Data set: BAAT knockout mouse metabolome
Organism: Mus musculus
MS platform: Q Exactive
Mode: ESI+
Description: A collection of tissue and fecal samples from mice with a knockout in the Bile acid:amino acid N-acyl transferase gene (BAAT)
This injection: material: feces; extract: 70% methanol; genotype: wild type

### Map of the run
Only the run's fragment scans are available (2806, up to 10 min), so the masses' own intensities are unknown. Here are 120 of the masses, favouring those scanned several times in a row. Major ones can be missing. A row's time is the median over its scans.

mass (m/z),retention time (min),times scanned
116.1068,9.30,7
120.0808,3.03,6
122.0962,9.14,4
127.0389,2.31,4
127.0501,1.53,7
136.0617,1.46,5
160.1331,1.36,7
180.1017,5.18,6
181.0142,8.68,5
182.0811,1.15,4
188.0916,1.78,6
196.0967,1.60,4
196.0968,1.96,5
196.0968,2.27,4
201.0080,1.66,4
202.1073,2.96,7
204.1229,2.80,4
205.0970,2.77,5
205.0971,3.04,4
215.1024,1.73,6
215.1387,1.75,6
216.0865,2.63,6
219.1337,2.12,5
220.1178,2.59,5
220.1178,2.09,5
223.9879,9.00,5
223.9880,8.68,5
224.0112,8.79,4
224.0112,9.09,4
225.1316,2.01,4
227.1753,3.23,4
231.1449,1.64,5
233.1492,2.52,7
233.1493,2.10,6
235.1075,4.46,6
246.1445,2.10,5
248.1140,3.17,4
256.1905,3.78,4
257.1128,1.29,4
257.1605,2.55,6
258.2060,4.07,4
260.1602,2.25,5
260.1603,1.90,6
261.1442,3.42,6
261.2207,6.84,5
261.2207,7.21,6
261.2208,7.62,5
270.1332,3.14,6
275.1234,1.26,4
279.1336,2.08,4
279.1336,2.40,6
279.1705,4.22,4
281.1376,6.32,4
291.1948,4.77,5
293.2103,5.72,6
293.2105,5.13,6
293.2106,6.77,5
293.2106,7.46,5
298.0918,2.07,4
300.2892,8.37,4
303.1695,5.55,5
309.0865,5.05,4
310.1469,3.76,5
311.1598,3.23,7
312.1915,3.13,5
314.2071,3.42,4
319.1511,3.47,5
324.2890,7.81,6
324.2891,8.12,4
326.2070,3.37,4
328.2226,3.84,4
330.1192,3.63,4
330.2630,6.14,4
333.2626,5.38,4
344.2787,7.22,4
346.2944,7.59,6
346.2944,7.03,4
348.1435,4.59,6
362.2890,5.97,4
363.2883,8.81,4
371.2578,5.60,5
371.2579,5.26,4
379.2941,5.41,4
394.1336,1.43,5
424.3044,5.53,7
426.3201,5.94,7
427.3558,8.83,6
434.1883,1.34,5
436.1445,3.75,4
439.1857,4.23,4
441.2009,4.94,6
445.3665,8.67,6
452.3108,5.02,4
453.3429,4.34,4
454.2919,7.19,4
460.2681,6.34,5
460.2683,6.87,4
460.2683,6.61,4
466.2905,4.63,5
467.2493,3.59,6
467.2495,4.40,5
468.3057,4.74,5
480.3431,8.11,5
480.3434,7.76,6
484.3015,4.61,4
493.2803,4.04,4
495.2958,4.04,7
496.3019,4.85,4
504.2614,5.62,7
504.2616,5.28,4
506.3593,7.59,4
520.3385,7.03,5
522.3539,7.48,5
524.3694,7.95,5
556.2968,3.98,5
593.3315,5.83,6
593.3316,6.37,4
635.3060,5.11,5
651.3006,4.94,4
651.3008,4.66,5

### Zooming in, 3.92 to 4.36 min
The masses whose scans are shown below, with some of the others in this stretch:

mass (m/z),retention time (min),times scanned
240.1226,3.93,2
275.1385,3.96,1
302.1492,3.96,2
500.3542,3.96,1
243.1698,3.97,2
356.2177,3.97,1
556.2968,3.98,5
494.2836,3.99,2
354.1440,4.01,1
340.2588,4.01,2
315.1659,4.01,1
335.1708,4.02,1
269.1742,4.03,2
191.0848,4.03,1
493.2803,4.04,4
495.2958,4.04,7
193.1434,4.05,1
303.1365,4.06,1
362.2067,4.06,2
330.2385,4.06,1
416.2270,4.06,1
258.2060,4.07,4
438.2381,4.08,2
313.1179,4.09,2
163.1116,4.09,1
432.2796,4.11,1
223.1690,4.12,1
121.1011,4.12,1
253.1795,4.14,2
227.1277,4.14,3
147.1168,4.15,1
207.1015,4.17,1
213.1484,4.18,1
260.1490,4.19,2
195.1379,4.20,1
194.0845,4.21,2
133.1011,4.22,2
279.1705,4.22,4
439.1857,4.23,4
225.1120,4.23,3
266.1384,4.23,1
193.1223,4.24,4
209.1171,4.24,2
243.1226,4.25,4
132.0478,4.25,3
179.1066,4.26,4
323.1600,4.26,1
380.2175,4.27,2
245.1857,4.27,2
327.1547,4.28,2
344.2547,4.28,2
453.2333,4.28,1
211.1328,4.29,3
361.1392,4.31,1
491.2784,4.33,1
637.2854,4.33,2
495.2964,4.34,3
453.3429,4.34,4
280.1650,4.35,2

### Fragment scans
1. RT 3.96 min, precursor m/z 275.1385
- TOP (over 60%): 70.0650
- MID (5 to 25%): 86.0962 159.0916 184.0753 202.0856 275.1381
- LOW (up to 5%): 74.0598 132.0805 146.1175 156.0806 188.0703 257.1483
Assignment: Ion C15H19N2O3+, likely [M+H]+ of C15H18N2O3; structure open.
Annotated peaks: 70.0650 C4H8N+; 74.0598 C3H8NO+; 86.0962 C5H12N+; 132.0805 C9H10N+; 159.0916 C10H11N2+; 184.0753 C12H10NO+; 202.0856 C12H12NO2+; 275.1381 precursor

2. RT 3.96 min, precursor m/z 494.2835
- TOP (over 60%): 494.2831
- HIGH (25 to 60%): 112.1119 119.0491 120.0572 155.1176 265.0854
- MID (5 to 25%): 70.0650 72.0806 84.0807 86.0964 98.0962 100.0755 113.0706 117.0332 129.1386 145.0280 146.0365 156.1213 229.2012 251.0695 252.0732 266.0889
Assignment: Tentative composition C28H37N4O4+. The selected precursor is its M+1 isotope peak.

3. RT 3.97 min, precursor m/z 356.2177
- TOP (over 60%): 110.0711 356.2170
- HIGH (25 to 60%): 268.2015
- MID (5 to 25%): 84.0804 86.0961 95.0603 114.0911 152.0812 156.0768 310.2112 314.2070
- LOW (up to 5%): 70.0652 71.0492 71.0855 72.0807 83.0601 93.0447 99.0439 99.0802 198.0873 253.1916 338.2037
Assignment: [M+H]+ of C17H29N3O5, probably N(alpha)-acetyl-N(tele)-(1,4-dihydroxynonan-3-yl)-histidine, CCCCCC(O)C(CCO)n1cnc(CC(NC(C)=O)C(=O)O)c1.
Candidates for C17H29N3O5 [M+H]+, with the chance of each: N(alpha)-acetyl-N(tele)-(1,4-dihydroxynonan-3-yl)-histidine, CCCCCC(O)C(CCO)n1cnc(CC(NC(C)=O)C(=O)O)c1: 0.77; other: 0.23
Annotated peaks: 70.0652 C4H8N+; 72.0807 C4H10N+; 83.0601 C4H7N2+; 84.0804 C5H10N+; 86.0961 C5H12N+; 95.0603 C5H7N2+; 99.0439 C5H7O2+; 110.0711 C5H8N3+ histidine immonium; 114.0911 C6H12NO+; 152.0812 C7H10N3O+; 156.0768 C6H10N3O2+; 268.2015 C14H26N3O2+; 310.2112 C16H28N3O3+; 314.2070 C15H28N3O4+; 356.2170 precursor

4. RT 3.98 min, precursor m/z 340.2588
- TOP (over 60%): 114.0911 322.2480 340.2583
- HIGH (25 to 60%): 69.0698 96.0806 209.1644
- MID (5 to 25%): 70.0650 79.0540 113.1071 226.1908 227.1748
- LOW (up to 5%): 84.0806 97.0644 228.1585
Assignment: [M+H]+ of C18H33N3O3, probably O=C1CCCCCNC(=O)CCCCCNC(=O)CCCCCN1. Likely class: Lactams.
Candidates for C18H33N3O3 [M+H]+, with the chance of each: O=C1CCCCCNC(=O)CCCCCNC(=O)CCCCCN1: 0.75; other: 0.25
Annotated peaks: 69.0698 C5H9+; 70.0650 C4H8N+; 79.0540 C6H7+; 96.0806 C6H10N+; 97.0644 C6H9O+; 113.1071 C6H13N2+; 114.0911 C6H12NO+; 209.1644 C12H21N2O+; 226.1908 C12H24N3O+; 227.1748 C12H23N2O2+; 322.2480 C18H32N3O2+; 340.2583 precursor

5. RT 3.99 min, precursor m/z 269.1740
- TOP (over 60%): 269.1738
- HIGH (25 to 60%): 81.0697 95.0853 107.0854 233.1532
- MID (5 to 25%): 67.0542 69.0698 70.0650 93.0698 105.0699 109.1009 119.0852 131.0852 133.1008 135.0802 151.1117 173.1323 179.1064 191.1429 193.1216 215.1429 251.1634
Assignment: Losses from the precursor: H2O to 251.1634, 2 H2O to 233.1532, 3 H2O to 215.1429. Fragments with one fitting formula: 151.1117 C10H15O+, 135.0802 C9H11O+, 133.1008 C10H13+, 119.0852 C9H11+, 109.1009 C8H13+, 107.0854 C8H11+, 105.0699 C8H9+, 95.0853 C7H11+, 93.0698 C7H9+, 81.0697 C6H9+, 70.0650 C4H8N+, 69.0698 C5H9+, 67.0542 C5H7+. Commonly read as 70.0650 (proline immonium), though other structures fit.

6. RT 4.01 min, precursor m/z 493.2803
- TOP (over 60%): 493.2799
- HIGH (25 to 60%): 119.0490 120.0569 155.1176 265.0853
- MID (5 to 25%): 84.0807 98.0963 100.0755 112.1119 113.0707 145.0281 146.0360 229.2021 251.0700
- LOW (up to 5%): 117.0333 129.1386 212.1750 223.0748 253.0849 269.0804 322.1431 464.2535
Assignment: Ion C28H37N4O4+, likely [M+H]+ of C28H36N4O4; structure open.
Candidates for C28H36N4O4 [M+H]+, with the chance of each: O=C1C2c3cc(ccc3OC2c2ccc(O)cc2)C2CC(O)=NCCCN1CCCCNCCCN2: 0.24; O=C1CC2NCCCNCCCCN(CCCN1)C(=O)C=Cc1ccc(O)c(c1)Oc1ccc2cc1: 0.20; O=C1CC2NCCCNCCCCN(CCCN1)C(=O)C1c3c(cccc32)OC1c1ccc(O)cc1: 0.06; O=C1CC2NCCCCNCCCN(CCCN1)C(=O)C1c3cc2ccc3OC1c1ccc(O)cc1: 0.03; other: 0.47
Annotated peaks: 84.0807 C5H10N+; 98.0963 C6H12N+; 100.0755 C5H10NO+; 112.1119 C7H14N+; 113.0707 C5H9N2O+; 117.0333 C8H5O+; 119.0490 C8H7O+; 120.0569 C8H8O+•; 129.1386 C7H17N2+; 145.0281 C9H5O2+; 146.0360 C9H6O2+•; 155.1176 C8H15N2O+; 212.1750 C11H22N3O+; 223.0748 C15H11O2+; 229.2021 C11H25N4O+; 251.0700 C16H11O3+; 253.0849 C16H13O3+; 265.0853 C17H13O3+; 269.0804 C16H13O4+; 322.1431 C20H20NO3+; 464.2535 C27H34N3O4+; 493.2799 precursor

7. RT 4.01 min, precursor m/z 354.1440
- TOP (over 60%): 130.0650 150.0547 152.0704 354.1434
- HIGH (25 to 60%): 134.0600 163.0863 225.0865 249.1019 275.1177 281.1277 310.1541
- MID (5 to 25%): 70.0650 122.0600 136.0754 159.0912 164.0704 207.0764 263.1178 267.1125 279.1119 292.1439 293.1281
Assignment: Ion C19H20N3O4+, likely [M+H]+ of C19H19N3O4; structure open.
Candidates for C19H19N3O4 [M+H]+, with the chance of each: Cc1ncc(CO)c(C2NC(C(=O)O)Cc3c2[nH]c2ccccc32)c1O: 0.46; Cc1ncc(CO)c(C=NC(Cc2c[nH]c3ccccc23)C(=O)O)c1O: 0.09; O=C(O)C1=CC(=CC=NC(Cc2c[nH]c3ccccc23)C(=O)O)CCN1: 0.03; other: 0.42
Annotated peaks: 70.0650 C4H8N+; 122.0600 C7H8NO+; 130.0650 C9H8N+; 134.0600 C8H8NO+; 136.0754 C8H10NO+; 150.0547 C8H8NO2+; 152.0704 C8H10NO2+; 159.0912 C10H11N2+; 163.0863 C9H11N2O+; 164.0704 C9H10NO2+; 207.0764 C10H11N2O3+; 225.0865 C10H13N2O4+; 249.1019 C16H13N2O+; 263.1178 C17H15N2O+; 267.1125 C16H15N2O2+; 275.1177 C18H15N2O+; 279.1119 C17H15N2O2+; 281.1277 C17H17N2O2+; 292.1439 C18H18N3O+; 293.1281 C18H17N2O2+; 310.1541 C18H20N3O2+; 354.1434 precursor

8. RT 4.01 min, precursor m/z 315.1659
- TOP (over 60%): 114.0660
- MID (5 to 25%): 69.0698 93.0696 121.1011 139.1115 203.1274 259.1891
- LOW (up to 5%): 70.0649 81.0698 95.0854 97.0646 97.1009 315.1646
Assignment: Tentative composition C13H23N4O5+. This spectrum alone may not be enough to confirm it.
Annotated peaks: 69.0698 C5H9+; 81.0698 C6H9+; 93.0696 C7H9+; 114.0660 C4H8N3O+; 121.1011 C9H13+; 139.1115 C9H15O+; 203.1274 C10H19O4+; 315.1646 precursor

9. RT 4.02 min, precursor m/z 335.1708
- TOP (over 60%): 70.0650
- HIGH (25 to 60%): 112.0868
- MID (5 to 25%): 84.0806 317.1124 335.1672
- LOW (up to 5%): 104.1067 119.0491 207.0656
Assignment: Tentative composition C16H23N4O4+.
Annotated peaks: 70.0650 C4H8N+; 84.0806 C5H10N+; 112.0868 C5H10N3+; 335.1672 precursor

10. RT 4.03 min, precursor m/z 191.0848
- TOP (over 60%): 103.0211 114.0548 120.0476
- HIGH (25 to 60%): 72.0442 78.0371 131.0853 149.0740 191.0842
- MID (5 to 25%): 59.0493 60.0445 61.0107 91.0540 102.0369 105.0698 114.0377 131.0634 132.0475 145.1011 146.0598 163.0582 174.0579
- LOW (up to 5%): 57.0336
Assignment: Ion C7H15N2O2S+, likely [M+H]+ of C7H14N2O2S; structure open.
Candidates for C7H14N2O2S [M+H]+, with the chance of each: S-[2-(3-aminopropanoylamino)ethyl] ethanethioate, CC(=O)SCCNC(=O)CCN: 0.38; CC(=O)NCCC(=O)SCCN (in silico): 0.04; other: 0.58
Annotated peaks: 57.0336 C3H5O+; 59.0493 C3H7O+; 60.0445 C2H6NO+; 61.0107 C2H5S+; 72.0442 C3H6NO+; 78.0371 C2H8NS+; 91.0540 C7H7+; 102.0369 C4H8NS+; 103.0211 C4H7OS+; 114.0377 C5H8NS+; 114.0548 C5H8NO2+; 120.0476 C4H10NOS+; 131.0634 C5H11N2S+; 132.0475 C5H10NOS+; 149.0740 C5H13N2OS+; 174.0579 C7H12NO2S+; 191.0842 precursor

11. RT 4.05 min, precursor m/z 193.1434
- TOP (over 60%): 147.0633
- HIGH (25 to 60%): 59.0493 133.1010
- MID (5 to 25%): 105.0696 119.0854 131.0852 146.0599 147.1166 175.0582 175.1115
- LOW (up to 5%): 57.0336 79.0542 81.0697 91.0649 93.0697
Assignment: Tentative composition C9H21O4+. Much of the strong signal is not assigned to this ion.

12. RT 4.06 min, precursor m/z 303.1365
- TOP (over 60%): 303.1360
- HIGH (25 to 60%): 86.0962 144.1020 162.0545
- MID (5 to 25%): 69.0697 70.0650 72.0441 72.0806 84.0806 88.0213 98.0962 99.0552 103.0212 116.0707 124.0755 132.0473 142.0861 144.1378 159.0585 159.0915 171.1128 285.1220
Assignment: Tentative composition C13H23N2O4S+. A better scan would help confirm this.
Annotated peaks: 69.0697 C5H9+; 70.0650 C4H8N+; 72.0441 C3H6NO+; 72.0806 C4H10N+; 84.0806 C5H10N+; 86.0962 C5H12N+; 88.0213 C3H6NS+; 98.0962 C6H12N+; 99.0552 C4H7N2O+; 103.0212 C4H7OS+; 116.0707 C5H10NO2+; 124.0755 C7H10NO+; 132.0473 C5H10NOS+; 142.0861 C7H12NO2+; 144.1020 C7H14NO2+; 144.1378 C8H18NO+; 159.0585 C6H11N2OS+; 159.0915 C10H11N2+; 162.0545 C9H8NO2+; 171.1128 C8H15N2O2+; 303.1360 precursor

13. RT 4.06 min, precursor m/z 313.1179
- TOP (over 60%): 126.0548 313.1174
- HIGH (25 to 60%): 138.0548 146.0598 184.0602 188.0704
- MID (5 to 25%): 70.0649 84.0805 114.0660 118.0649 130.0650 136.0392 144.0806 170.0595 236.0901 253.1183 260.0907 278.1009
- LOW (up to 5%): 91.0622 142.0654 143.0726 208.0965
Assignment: [M+H]+ of C17H16N2O4; best candidate, uncertain: Calipyridone C, Cc1cc(O)cc(=O)n1C(Cc1c[nH]c2ccccc12)C(=O)O.
Candidates for C17H16N2O4 [M+H]+, with the chance of each: Calipyridone C, Cc1cc(O)cc(=O)n1C(Cc1c[nH]c2ccccc12)C(=O)O: 0.52; other: 0.48
Annotated peaks: 70.0649 C4H8N+; 84.0805 C5H10N+; 118.0649 C8H8N+; 126.0548 C6H8NO2+; 130.0650 C9H8N+; 136.0392 C7H6NO2+; 138.0548 C7H8NO2+; 144.0806 C10H10N+; 146.0598 C9H8NO+; 170.0595 C11H8NO+; 184.0602 C8H10NO4+; 188.0704 C11H10NO2+; 208.0965 C11H14NO3+; 260.0907 C14H14NO4+; 313.1174 precursor

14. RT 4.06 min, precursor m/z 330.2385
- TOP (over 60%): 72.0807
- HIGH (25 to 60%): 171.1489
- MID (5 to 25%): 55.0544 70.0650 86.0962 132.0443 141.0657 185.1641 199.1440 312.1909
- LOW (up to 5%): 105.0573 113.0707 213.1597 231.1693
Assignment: Ion C16H32N3O4+, likely [M+H]+ of C16H31N3O4; structure open.
Candidates for C16H31N3O4 [M+H]+, with the chance of each: Val-Val-Leu, CC(C)CC(NC(=O)C(NC(=O)C(N)C(C)C)C(C)C)C(=O)O: 0.29; Val-Val-Ile, CCC(C)C(NC(=O)C(NC(=O)C(N)C(C)C)C(C)C)C(=O)O: 0.18; other: 0.53
Annotated peaks: 55.0544 C4H7+; 70.0650 C4H8N+; 72.0807 C4H10N+; 86.0962 C5H12N+; 132.0443 C8H6NO+; 141.0657 C6H9N2O2+; 171.1489 C9H19N2O+; 185.1641 C10H21N2O+; 199.1440 C10H19N2O2+; 213.1597 C11H21N2O2+; 231.1693 C11H23N2O3+

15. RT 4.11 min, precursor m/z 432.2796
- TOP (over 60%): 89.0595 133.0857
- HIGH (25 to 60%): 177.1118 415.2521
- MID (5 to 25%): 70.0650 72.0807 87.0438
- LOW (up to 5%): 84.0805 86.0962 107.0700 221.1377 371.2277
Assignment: [M+NH4]+ of C18H38O10, probably Nonaethylene glycol, OCCOCCOCCOCCOCCOCCOCCOCCOCCO.
Candidates for C18H38O10 [M+NH4]+, with the chance of each: Nonaethylene glycol, OCCOCCOCCOCCOCCOCCOCCOCCOCCO: 0.87; other: 0.13
Annotated peaks: 87.0438 C4H7O2+; 89.0595 C4H9O2+ from *CCOCCO; 133.0857 C6H13O3+ from *CCOCCOCCO; 177.1118 C8H17O4+ from *CCOCCOCCOCCO; 221.1377 C10H21O5+ from *CCOCCOCCOCCOCCO; 415.2521 C18H39O10+

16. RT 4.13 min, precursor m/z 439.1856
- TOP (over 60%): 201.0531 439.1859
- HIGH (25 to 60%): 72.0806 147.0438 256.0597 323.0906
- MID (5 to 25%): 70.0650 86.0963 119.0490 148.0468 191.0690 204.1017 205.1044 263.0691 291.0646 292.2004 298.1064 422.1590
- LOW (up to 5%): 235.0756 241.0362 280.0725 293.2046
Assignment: Ion C24H27N2O6+, likely [M+H]+ of C24H26N2O6; structure open. A better scan would help confirm this.
Annotated peaks: 70.0650 C4H8N+; 72.0806 C4H10N+; 86.0963 C5H12N+; 119.0490 C8H7O+; 147.0438 C9H7O2+; 191.0690 C11H11O3+; 204.1017 C12H14NO2+; 235.0756 C16H11O2+; 256.0597 C14H10NO4+; 263.0691 C17H11O3+; 291.0646 C18H11O4+; 298.1064 C17H16NO4+; 323.0906 C19H15O5+; 422.1590 C24H24NO6+; 439.1859 precursor

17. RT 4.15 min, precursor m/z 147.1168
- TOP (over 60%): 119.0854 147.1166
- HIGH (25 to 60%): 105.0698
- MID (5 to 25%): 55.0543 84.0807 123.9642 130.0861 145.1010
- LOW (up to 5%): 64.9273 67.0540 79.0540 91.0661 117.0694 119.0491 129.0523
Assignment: Losses from the precursor: C2H4 to 119.0854, C3H6 to 105.0698. Fragments with one fitting formula: 145.1010 C11H13+, 119.0854 C9H11+, 117.0694 C9H9+, 105.0698 C8H9+, 79.0540 C6H7+, 55.0543 C4H7+.

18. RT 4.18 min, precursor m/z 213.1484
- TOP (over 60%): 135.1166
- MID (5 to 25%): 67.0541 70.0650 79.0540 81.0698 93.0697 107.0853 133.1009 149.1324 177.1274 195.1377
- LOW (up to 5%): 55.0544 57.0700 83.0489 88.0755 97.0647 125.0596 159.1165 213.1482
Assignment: Losses from the precursor: H2O to 195.1377. Fragments with one fitting formula: 149.1324 C11H17+, 135.1166 C10H15+, 107.0853 C8H11+, 93.0697 C7H9+, 81.0698 C6H9+, 79.0540 C6H7+, 67.0541 C5H7+.

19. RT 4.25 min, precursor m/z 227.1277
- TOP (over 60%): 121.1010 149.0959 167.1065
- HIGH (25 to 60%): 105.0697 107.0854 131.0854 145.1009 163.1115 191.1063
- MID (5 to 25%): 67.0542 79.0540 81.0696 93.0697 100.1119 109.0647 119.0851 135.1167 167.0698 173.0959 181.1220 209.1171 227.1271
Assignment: Ion C12H19O4+, likely [M+H]+ of C12H18O4; structure open.
Annotated peaks: 67.0542 C5H7+; 79.0540 C6H7+; 81.0696 C6H9+; 93.0697 C7H9+; 105.0697 C8H9+; 107.0854 C8H11+; 109.0647 C7H9O+; 119.0851 C9H11+; 121.1010 C9H13+; 131.0854 C10H11+; 135.1167 C10H15+; 145.1009 C11H13+; 149.0959 C10H13O+; 163.1115 C11H15O+; 167.0698 C9H11O3+; 167.1065 C10H15O2+; 173.0959 C12H13O+; 181.1220 C11H17O2+; 191.1063 C12H15O2+; 209.1171 C12H17O3+; 227.1271 precursor

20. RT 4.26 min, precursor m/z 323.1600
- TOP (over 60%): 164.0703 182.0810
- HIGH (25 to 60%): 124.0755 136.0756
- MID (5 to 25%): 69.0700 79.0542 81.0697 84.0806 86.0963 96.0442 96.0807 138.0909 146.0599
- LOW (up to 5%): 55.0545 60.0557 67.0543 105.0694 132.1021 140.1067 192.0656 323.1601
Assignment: Formula candidates: C16H23N2O5+ 0.50. Top candidate: [M+H]+ of C16H22N2O5. Under C16H23N2O5+: assigned ions: 182.0810 C9H12NO3+, 164.0703 C9H10NO2+, 146.0599 C9H8NO+, 140.1067 C8H14NO+, 138.0909 C8H12NO+, 136.0756 C8H10NO+, 124.0755 C7H10NO+, 105.0694 C8H9+, 96.0807 C6H10N+, 96.0442 C5H6NO+, 86.0963 C5H12N+, 84.0806 C5H10N+, 81.0697 C6H9+, 79.0542 C6H7+, 69.0700 C5H9+, 55.0545 C4H7+.

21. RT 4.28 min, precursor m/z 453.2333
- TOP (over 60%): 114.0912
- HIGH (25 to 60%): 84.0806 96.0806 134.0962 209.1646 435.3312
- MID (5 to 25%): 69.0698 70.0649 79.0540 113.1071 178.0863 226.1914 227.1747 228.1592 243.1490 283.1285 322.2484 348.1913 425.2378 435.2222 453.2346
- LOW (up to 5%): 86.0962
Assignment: Formula candidates: C21H33N4O7+ 0.44. Fragments with one fitting formula: 134.0962 C9H12N+, 114.0912 C6H12NO+, 113.1071 C6H13N2+, 96.0806 C6H10N+, 84.0806 C5H10N+, 79.0540 C6H7+, 70.0649 C4H8N+, 69.0698 C5H9+. Commonly read as 84.0806 (lysine or pipecolate immonium), though other structures fit.

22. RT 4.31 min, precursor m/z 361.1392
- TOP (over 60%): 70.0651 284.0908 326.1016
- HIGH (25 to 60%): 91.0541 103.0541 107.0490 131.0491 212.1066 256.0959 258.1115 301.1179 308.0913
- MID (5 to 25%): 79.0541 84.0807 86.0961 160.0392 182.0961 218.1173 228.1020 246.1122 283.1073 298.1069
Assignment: Ion C18H21N2O6+, likely [M+H]+ of C18H20N2O6; structure open. A better scan would help confirm this.
Annotated peaks: 70.0651 C4H8N+; 79.0541 C6H7+; 84.0807 C5H10N+; 86.0961 C5H12N+; 91.0541 C7H7+; 103.0541 C8H7+; 107.0490 C7H7O+; 131.0491 C9H7O+; 160.0392 C9H6NO2+; 182.0961 C13H12N+; 212.1066 C14H14NO+; 218.1173 C13H16NO2+; 228.1020 C14H14NO2+; 246.1122 C14H16NO3+; 256.0959 C15H14NO3+; 258.1115 C15H16NO3+; 283.1073 C16H15N2O3+; 284.0908 C16H14NO4+; 298.1069 C17H16NO4+; 301.1179 C16H17N2O4+; 308.0913 C18H14NO4+; 326.1016 C18H16NO5+

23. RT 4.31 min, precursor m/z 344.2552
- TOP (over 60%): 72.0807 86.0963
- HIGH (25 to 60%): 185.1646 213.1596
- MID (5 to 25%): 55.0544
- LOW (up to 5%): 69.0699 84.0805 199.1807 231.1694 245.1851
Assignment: Ion C17H34N3O4+, likely [M+H]+ of C17H33N3O4; structure open.
Candidates for C17H33N3O4 [M+H]+, with the chance of each: Val-Ile-Ile, CCC(C)C(NC(=O)C(NC(=O)C(N)C(C)C)C(C)CC)C(=O)O: 0.06; Val-Ile-Leu, CCC(C)C(NC(=O)C(N)C(C)C)C(=O)NC(CC(C)C)C(=O)O: 0.04; Val-Leu-Ile, CCC(C)C(NC(=O)C(CC(C)C)NC(=O)C(N)C(C)C)C(=O)O: 0.03; other: 0.87
Annotated peaks: 55.0544 C4H7+; 69.0699 C5H9+; 72.0807 C4H10N+; 84.0805 C5H10N+; 86.0963 C5H12N+; 185.1646 C10H21N2O+; 199.1807 C11H23N2O+; 213.1596 C11H21N2O2+; 231.1694 C11H23N2O3+; 245.1851 C12H25N2O3+

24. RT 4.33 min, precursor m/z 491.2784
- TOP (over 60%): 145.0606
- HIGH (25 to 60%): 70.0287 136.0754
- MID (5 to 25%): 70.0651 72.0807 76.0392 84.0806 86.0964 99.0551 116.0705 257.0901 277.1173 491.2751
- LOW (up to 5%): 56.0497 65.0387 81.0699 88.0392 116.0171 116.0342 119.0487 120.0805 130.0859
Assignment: Fragments with one fitting formula: 145.0606 C5H9N2O3+, 136.0754 C8H10NO+, 116.0705 C5H10NO2+, 99.0551 C4H7N2O+, 86.0964 C5H12N+, 84.0806 C5H10N+, 76.0392 C2H6NO2+, 72.0807 C4H10N+, 70.0651 C4H8N+, 70.0287 C3H4NO+. Commonly read as 136.0754 (tyrosine immonium), 70.0651 (proline immonium), though other structures fit.

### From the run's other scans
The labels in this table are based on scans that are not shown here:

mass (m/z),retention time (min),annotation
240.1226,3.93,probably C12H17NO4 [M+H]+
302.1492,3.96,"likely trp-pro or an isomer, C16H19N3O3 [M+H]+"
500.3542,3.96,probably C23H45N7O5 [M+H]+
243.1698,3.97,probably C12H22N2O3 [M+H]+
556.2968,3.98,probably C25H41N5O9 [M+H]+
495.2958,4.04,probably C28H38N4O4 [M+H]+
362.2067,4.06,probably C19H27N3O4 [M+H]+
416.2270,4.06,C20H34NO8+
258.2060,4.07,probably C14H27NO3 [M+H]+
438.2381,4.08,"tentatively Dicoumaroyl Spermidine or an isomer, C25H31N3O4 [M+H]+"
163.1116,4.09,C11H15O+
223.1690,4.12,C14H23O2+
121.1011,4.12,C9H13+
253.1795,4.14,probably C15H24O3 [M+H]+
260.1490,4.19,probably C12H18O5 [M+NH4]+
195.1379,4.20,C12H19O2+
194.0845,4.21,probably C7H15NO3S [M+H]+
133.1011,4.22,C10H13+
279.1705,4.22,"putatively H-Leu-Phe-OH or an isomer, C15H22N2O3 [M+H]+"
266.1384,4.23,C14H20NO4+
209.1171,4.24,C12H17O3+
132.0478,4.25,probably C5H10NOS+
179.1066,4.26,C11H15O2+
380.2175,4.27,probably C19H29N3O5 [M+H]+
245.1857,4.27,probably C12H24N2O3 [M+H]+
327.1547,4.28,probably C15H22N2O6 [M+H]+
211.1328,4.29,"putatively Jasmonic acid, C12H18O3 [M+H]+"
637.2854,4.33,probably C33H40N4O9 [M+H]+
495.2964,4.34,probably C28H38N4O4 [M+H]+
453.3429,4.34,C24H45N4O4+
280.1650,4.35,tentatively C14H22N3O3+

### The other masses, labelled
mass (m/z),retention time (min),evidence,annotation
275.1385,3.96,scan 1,probably C15H18N2O3 [M+H]+
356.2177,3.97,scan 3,"likely N(alpha)-acetyl-N(tele)-(1,4-dihydroxynonan-3-yl)-histidine, C17H29N3O5 [M+H]+"
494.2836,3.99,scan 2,perhaps an isotope peak of C28H37N4O4+
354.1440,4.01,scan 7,probably C19H19N3O4 [M+H]+
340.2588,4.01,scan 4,"likely O=C1CCCCCNC(=O)CCCCCNC(=O)CCCCCN1, C18H33N3O3 [M+H]+, usually a lab contaminant"
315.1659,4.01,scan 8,tentatively C13H23N4O5+
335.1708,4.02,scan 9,tentatively C16H23N4O4+
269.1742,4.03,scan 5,unknown
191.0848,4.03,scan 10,probably C7H14N2O2S [M+H]+
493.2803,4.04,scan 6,probably C28H36N4O4 [M+H]+
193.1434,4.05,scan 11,tentatively C9H21O4+ (the spectrum may be mixed)
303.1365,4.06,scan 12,tentatively C13H23N2O4S+
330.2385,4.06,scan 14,probably C16H31N3O4 [M+H]+
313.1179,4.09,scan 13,"tentatively Calipyridone C, C17H16N2O4 [M+H]+"
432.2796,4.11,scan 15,"likely Nonaethylene glycol, C18H38O10 [M+NH4]+, usually a lab contaminant"
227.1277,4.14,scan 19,probably C12H18O4 [M+H]+
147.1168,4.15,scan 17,unknown
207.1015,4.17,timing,probably [M+H-2H2O]+ of the molecule that gives 260.1490 (C12H18O5)
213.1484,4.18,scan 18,unknown
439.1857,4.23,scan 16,probably C24H26N2O6 [M+H]+
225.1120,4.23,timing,probably [M+H-H2O]+ of the molecule that gives 260.1490 (C12H18O5)
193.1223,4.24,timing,probably [M+H-H2O]+ of the molecule that gives 211.1328 (putatively Jasmonic acid)
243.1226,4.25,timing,probably [M+H]+ of the molecule that gives 260.1490 (C12H18O5)
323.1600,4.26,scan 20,unknown
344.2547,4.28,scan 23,probably C17H33N3O4 [M+H]+
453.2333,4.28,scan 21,unknown
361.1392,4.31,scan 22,probably C18H20N2O6 [M+H]+
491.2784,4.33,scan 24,unknown

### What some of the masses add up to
- At 4.19 min, 4 masses probably come from one molecule, C12H18O5: 260.1490 [M+NH4]+, 243.1226 [M+H]+, 225.1120 [M+H-H2O]+ and 207.1015 [M+H-2H2O]+.
- At 4.29 min, 2 masses probably come from one molecule, putatively Jasmonic acid (C12H18O3): 211.1328 [M+H]+ and 193.1223 [M+H-H2O]+.